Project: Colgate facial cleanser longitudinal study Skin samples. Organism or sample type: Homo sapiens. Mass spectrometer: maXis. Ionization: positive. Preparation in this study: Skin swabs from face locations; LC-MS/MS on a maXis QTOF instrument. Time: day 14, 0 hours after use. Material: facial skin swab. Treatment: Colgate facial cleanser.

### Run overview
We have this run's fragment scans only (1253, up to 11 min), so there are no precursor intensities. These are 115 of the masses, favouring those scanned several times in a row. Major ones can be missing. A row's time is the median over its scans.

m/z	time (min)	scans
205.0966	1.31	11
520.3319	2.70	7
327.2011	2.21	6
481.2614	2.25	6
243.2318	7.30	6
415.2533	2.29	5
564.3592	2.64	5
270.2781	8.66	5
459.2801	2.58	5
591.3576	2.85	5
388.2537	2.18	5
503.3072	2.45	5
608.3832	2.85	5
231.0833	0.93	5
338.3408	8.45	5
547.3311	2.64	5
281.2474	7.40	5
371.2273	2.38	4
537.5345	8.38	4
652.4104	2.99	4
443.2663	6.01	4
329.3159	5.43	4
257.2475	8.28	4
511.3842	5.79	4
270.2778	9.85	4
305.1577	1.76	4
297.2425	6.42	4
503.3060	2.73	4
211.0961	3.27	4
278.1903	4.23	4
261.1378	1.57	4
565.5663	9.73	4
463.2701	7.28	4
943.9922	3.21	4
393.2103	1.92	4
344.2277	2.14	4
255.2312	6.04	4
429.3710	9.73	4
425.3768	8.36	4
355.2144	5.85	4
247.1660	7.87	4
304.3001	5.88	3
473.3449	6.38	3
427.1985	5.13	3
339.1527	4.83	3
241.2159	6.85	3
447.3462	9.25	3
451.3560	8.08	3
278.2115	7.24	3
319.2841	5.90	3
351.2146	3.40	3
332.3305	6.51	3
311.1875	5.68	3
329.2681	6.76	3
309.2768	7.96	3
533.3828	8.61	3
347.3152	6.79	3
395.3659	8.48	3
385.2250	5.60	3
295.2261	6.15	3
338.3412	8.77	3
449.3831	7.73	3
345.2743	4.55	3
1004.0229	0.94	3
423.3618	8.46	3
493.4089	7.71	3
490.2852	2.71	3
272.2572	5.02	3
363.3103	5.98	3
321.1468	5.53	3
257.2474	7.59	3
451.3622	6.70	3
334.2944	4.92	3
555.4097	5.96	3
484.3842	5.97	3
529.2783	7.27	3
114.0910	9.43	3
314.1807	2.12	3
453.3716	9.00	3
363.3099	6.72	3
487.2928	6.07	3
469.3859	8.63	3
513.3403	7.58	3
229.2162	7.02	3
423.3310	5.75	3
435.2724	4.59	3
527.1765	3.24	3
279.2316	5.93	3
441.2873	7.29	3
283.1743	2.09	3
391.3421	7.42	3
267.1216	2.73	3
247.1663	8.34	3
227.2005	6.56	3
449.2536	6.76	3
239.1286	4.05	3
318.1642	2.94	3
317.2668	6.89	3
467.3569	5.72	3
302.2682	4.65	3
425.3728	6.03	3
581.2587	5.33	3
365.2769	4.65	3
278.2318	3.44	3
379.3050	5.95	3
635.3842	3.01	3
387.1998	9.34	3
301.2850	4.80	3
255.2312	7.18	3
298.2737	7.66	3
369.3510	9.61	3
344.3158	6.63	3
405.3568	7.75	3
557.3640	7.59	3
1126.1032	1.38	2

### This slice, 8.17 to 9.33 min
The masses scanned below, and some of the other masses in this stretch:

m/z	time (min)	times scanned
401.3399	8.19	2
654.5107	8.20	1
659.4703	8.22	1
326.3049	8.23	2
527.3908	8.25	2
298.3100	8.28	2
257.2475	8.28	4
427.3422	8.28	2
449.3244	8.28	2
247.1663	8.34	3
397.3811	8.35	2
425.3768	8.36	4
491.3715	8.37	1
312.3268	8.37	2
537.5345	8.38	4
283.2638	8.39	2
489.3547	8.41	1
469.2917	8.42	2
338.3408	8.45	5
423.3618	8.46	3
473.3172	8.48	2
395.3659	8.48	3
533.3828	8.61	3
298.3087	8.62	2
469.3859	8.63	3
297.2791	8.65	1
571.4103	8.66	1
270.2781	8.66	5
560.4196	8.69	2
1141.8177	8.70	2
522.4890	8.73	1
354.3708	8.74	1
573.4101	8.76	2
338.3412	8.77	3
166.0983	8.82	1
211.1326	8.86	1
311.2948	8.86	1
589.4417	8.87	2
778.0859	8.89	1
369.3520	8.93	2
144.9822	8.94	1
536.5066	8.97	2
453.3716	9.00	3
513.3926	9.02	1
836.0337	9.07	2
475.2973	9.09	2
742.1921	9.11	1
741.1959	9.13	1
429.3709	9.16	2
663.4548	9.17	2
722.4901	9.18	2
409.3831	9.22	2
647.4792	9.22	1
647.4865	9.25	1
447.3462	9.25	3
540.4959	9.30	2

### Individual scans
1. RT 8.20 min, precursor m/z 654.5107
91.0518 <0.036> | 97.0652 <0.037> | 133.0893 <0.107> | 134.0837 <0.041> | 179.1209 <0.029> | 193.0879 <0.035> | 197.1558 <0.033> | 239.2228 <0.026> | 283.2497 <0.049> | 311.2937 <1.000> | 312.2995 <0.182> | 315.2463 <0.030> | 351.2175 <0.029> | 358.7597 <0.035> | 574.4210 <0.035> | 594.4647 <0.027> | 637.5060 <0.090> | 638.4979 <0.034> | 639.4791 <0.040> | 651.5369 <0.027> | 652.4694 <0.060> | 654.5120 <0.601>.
Best ion formula, uncertain: C34H72NO10+.
Chance of each structure for C34H68O10 [M+NH4]+:
- 38% CCCCCCCCCCCCCCCCCC(=O)OCCOCCOCCOCCOCCOCCOCCOCCO
- 62% something else
Assigned peaks:
- m/z 654.5120 C34H72NO10+ (precursor)
- m/z 311.2937 C20H39O2+

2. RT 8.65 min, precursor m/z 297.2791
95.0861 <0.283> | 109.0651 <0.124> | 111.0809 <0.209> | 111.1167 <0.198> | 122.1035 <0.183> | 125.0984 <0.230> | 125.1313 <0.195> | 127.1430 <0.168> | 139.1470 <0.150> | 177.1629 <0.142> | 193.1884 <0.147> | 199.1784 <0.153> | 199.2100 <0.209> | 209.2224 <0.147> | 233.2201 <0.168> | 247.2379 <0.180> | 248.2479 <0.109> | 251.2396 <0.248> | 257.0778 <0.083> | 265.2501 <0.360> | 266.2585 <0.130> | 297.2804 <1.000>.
Likely formula C19H36O2 ([M+H]+, ion C19H37O2+).

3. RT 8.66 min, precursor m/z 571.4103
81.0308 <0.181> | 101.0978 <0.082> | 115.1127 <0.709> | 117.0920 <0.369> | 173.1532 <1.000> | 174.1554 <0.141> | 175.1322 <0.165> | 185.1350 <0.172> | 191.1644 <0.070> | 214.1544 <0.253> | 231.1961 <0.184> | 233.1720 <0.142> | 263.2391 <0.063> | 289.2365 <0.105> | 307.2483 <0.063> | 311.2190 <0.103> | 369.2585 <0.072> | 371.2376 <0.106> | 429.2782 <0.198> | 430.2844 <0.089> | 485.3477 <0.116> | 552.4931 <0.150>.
By mass alone: 117.0920 C6H13O2+, 115.1127 C7H15O+.

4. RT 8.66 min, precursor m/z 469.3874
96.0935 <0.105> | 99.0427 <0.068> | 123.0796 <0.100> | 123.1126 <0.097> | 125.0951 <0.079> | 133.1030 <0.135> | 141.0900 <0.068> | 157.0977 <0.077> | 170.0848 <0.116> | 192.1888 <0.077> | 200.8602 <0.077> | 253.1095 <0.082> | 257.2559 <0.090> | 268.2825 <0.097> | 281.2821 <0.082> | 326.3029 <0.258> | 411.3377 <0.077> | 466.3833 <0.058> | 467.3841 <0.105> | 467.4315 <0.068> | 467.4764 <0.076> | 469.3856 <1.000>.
Best ion formula, uncertain: C26H54NaO5+. Another ion of the same compound would help confirm this.

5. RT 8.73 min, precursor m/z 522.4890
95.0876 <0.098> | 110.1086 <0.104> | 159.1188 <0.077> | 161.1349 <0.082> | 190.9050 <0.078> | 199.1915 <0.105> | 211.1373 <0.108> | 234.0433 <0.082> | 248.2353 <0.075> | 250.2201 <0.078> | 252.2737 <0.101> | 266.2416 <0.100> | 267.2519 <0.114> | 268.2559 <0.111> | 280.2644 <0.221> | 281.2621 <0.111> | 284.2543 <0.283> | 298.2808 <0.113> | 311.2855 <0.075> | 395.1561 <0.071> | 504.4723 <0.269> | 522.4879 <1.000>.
Best ion formula, uncertain: C33H64NO3+. This scan alone may not settle the call.

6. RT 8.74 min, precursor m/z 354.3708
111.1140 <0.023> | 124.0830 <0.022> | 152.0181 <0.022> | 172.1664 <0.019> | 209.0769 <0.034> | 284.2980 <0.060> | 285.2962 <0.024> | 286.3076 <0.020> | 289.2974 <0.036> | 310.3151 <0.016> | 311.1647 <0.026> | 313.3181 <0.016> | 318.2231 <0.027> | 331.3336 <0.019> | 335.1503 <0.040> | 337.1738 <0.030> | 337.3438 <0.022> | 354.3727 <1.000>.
Best ion formula, uncertain: C23H48NO+. This scan alone may not settle the call.

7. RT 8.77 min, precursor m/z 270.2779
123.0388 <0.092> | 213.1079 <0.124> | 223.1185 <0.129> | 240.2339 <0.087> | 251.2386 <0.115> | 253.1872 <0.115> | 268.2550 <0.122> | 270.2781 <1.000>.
Ion formula C17H36NO+; adduct and structure open. This scan alone may not settle the call.

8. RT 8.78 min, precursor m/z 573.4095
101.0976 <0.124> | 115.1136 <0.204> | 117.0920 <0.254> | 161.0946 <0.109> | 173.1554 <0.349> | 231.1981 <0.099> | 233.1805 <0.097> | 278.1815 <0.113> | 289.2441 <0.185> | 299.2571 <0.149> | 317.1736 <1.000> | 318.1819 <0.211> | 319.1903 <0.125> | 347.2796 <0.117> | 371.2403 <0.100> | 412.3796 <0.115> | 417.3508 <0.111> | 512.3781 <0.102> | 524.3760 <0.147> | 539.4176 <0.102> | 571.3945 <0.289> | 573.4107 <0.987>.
Best ion formula, uncertain: C33H58NaO6+. This scan alone may not settle the call.
Assigned peaks:
- m/z 573.4107 C33H58NaO6+ (precursor)
- m/z 417.3508 C31H45+
- m/z 347.2796 C19H39O5+
- m/z 319.1903 C19H27O4+
- m/z 317.1736 C17H26NaO4+
- m/z 299.2571 C18H35O3+
- m/z 117.0920 C6H13O2+

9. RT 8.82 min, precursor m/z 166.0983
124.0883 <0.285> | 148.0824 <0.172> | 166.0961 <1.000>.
Likely formula C8H11N3O ([M+H]+, ion C8H12N3O+).

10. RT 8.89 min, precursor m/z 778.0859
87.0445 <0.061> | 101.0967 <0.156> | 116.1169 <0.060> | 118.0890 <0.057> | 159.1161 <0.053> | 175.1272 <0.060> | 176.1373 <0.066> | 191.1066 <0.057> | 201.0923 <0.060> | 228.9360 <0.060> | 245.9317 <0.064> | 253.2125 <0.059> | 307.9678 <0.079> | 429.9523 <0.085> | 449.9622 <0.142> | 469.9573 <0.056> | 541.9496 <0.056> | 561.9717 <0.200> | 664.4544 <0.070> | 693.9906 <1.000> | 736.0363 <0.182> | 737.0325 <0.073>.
Neutral losses: C3H6 to 736.0363. By mass alone: 116.1169 C5H14N3+, 101.0967 C6H13O+, 87.0445 C4H7O2+.

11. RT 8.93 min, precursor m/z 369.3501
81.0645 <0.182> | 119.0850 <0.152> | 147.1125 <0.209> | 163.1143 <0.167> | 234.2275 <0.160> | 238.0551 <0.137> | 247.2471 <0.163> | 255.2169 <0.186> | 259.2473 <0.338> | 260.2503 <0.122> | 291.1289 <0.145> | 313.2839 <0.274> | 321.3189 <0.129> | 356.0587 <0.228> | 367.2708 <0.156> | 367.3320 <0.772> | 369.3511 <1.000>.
Best ion formula, uncertain: C27H45+. This scan alone may not settle the call. Much of the strong signal is not assigned to this ion.

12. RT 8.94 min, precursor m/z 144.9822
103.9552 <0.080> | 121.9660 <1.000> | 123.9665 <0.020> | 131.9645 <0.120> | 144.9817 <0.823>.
Best ion formula, uncertain: C5H2N2NaS+. This scan alone may not settle the call. Much of the strong signal is not assigned to this ion.

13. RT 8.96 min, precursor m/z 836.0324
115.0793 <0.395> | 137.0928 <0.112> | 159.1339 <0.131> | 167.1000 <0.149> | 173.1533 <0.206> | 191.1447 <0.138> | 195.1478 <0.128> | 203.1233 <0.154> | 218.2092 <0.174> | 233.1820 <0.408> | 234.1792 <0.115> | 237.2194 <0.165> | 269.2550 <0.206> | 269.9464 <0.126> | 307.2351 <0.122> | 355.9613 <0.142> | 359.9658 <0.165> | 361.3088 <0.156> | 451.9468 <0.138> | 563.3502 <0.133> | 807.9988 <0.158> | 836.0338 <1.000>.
Neutral losses: C2H4 to 807.9988.

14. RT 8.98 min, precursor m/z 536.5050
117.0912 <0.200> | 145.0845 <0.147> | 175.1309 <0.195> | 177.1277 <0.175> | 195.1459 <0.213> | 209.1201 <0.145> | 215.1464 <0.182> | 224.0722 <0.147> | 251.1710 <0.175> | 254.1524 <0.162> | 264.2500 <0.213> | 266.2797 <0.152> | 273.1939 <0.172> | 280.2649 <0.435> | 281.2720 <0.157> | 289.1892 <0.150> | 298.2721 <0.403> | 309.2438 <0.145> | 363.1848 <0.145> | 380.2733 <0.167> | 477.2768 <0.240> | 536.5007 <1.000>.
Ion formula C34H66NO3+; adduct and structure open. This scan alone may not settle the call. Much of the strong signal is not assigned to this ion.

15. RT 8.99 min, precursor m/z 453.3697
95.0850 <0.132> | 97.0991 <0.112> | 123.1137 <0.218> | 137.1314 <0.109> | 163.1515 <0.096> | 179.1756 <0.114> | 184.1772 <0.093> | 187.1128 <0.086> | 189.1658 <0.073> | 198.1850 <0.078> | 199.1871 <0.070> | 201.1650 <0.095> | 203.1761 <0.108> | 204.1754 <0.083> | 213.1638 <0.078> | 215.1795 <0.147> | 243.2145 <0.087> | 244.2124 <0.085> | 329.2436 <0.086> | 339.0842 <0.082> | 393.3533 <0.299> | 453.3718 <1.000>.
Ion formula C31H49O2+; adduct and structure open. This scan alone may not settle the call.

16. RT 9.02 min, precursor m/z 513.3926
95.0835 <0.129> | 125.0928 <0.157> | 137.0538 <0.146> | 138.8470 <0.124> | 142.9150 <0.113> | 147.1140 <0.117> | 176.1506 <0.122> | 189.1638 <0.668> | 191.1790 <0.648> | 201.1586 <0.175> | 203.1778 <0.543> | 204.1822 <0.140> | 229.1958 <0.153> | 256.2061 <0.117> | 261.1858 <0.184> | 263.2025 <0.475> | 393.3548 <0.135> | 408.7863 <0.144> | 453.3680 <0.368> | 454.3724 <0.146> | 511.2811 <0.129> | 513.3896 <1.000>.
Ion formula C33H53O4+; adduct and structure open.

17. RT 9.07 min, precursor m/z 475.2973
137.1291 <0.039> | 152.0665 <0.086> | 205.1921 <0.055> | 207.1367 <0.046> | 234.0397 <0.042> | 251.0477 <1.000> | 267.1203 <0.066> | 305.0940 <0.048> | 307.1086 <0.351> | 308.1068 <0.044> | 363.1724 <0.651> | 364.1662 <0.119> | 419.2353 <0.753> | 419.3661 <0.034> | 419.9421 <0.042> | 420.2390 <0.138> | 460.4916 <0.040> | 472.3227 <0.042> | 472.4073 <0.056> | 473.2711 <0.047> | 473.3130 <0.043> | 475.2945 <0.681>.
Ion formula C28H44O4P+; adduct and structure open. Class: Organic phosphoric acids and derivatives.
Assigned peaks:
- m/z 475.2945 C28H44O4P+ (precursor)
- m/z 419.2353 C24H36O4P+
- m/z 363.1724 C20H28O4P+
- m/z 307.1086 C16H20O4P+
- m/z 305.0940 C16H18O4P+

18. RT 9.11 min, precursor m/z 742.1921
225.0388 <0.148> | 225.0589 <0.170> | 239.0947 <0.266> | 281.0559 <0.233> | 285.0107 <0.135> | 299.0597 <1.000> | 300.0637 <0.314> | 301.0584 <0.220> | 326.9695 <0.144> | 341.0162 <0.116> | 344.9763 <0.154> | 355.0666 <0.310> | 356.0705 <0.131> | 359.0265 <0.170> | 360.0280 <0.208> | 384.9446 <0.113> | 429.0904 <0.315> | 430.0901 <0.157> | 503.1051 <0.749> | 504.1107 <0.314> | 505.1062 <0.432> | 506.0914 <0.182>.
Not annotated.

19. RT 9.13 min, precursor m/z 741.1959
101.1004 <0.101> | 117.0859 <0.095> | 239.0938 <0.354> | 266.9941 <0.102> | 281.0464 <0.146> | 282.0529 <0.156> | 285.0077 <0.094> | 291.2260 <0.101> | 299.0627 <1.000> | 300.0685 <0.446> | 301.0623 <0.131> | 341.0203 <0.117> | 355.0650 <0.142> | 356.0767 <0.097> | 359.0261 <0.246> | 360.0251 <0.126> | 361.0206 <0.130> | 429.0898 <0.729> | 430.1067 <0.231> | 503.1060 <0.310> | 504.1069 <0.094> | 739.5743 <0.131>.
Reads as siloxane background ion. This scan alone may not settle the call.

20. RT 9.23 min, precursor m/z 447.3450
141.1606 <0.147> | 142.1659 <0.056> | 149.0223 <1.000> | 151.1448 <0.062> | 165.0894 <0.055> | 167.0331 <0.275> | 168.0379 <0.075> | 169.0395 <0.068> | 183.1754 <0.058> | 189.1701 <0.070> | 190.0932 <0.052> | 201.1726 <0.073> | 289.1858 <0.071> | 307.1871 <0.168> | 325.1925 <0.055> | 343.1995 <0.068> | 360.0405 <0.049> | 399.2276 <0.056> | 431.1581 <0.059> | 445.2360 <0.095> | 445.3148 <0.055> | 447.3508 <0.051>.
Likely formula C28H46O4 ([M+H]+, ion C28H47O4+). This scan alone may not settle the call.
Assigned peaks:
- m/z 447.3508 C28H47O4+ (precursor)
- m/z 183.1754 C12H23O+
- m/z 167.0331 C8H7O4+
- m/z 165.0894 C10H13O2+
- m/z 149.0223 C8H5O3+

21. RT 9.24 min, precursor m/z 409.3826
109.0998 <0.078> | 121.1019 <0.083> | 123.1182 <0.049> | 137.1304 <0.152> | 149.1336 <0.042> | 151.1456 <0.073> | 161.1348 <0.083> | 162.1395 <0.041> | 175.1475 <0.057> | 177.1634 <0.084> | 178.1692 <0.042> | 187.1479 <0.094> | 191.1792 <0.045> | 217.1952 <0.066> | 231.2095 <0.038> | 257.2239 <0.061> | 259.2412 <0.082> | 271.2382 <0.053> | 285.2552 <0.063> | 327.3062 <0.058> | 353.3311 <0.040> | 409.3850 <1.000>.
Best ion formula, uncertain: C30H49+.

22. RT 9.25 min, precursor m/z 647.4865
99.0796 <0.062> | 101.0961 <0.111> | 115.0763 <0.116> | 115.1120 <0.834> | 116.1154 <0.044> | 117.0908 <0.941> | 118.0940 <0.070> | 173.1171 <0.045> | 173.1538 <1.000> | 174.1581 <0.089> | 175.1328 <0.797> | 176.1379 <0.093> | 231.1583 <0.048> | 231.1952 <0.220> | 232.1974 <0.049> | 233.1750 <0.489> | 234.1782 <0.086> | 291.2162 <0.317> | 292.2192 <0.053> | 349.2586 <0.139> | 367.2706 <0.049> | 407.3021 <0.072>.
Ranked ion formulas (unconfirmed): C39H67O7+ 0.75. Top candidate: [M+H]+ of C39H66O7. Under C39H67O7+: fragment formulas: 407.3021 C21H43O7+, 367.2706 C18H39O7+, 349.2586 C18H37O6+, 291.2162 C15H31O5+, 233.1750 C12H25O4+, 231.1952 C13H27O3+, 231.1583 C12H23O4+, 175.1328 C9H19O3+, 173.1538 C10H21O2+, 173.1171 C9H17O3+, 117.0908 C6H13O2+, 115.1120 C7H15O+, 115.0763 C6H11O2+, 101.0961 C6H13O+, 99.0796 C6H11O+.

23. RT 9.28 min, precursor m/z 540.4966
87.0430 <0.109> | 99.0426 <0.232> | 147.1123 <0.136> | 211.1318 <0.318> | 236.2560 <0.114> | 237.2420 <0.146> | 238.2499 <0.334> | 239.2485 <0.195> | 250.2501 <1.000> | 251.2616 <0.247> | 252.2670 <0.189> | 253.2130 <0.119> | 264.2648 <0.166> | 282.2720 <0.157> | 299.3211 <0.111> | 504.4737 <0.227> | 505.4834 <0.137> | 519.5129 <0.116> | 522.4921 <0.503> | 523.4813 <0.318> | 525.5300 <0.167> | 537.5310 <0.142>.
Ion formula C33H66NO4+; adduct and structure open. Much of the strong signal is not assigned to this ion.

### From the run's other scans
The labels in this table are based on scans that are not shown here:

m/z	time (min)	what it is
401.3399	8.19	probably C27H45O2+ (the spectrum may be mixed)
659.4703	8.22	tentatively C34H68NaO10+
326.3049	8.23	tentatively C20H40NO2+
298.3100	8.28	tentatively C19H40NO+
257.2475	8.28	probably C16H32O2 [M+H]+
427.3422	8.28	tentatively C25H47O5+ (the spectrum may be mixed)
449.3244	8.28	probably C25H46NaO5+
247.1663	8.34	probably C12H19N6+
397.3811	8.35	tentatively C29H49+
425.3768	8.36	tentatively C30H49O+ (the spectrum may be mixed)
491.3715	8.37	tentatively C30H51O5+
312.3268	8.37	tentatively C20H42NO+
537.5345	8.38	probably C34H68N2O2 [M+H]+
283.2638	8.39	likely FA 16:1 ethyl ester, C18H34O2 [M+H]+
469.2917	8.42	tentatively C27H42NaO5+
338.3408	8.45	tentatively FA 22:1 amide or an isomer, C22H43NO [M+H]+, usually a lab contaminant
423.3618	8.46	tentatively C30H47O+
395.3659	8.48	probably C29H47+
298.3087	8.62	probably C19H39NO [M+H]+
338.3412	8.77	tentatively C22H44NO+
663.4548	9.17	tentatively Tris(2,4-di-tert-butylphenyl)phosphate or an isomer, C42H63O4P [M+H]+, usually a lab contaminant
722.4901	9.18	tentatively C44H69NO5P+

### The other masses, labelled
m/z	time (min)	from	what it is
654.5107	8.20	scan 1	tentatively C34H72NO10+
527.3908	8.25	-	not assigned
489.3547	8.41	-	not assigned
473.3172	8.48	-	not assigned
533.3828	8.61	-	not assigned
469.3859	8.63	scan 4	tentatively C26H54NaO5+
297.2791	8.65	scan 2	probably C19H36O2 [M+H]+
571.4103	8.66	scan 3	not assigned
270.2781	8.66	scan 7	probably C17H36NO+
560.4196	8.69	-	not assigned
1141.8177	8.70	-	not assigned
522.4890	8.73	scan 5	tentatively C33H64NO3+
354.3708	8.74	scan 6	tentatively C23H48NO+
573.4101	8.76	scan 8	tentatively C33H58NaO6+
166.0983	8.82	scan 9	probably C8H11N3O [M+H]+
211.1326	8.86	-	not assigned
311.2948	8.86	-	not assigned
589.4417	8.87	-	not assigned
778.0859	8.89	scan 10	not assigned
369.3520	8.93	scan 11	tentatively C27H45+ (the spectrum may be mixed)
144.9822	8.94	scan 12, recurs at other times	tentatively C5H2N2NaS+ (the spectrum may be mixed) (perhaps background, or a peak's tail)
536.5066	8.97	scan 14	probably C34H66NO3+ (the spectrum may be mixed)
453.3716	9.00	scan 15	probably C31H49O2+
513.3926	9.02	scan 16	probably C33H53O4+
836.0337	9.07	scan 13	not assigned
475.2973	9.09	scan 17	C28H44O4P+
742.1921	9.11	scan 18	not assigned
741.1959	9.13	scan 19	probably a siloxane background ion
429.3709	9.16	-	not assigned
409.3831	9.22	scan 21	tentatively C30H49+
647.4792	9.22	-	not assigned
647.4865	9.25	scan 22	not assigned
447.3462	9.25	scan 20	probably C28H46O4 [M+H]+
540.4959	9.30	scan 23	probably C33H66NO4+ (the spectrum may be mixed)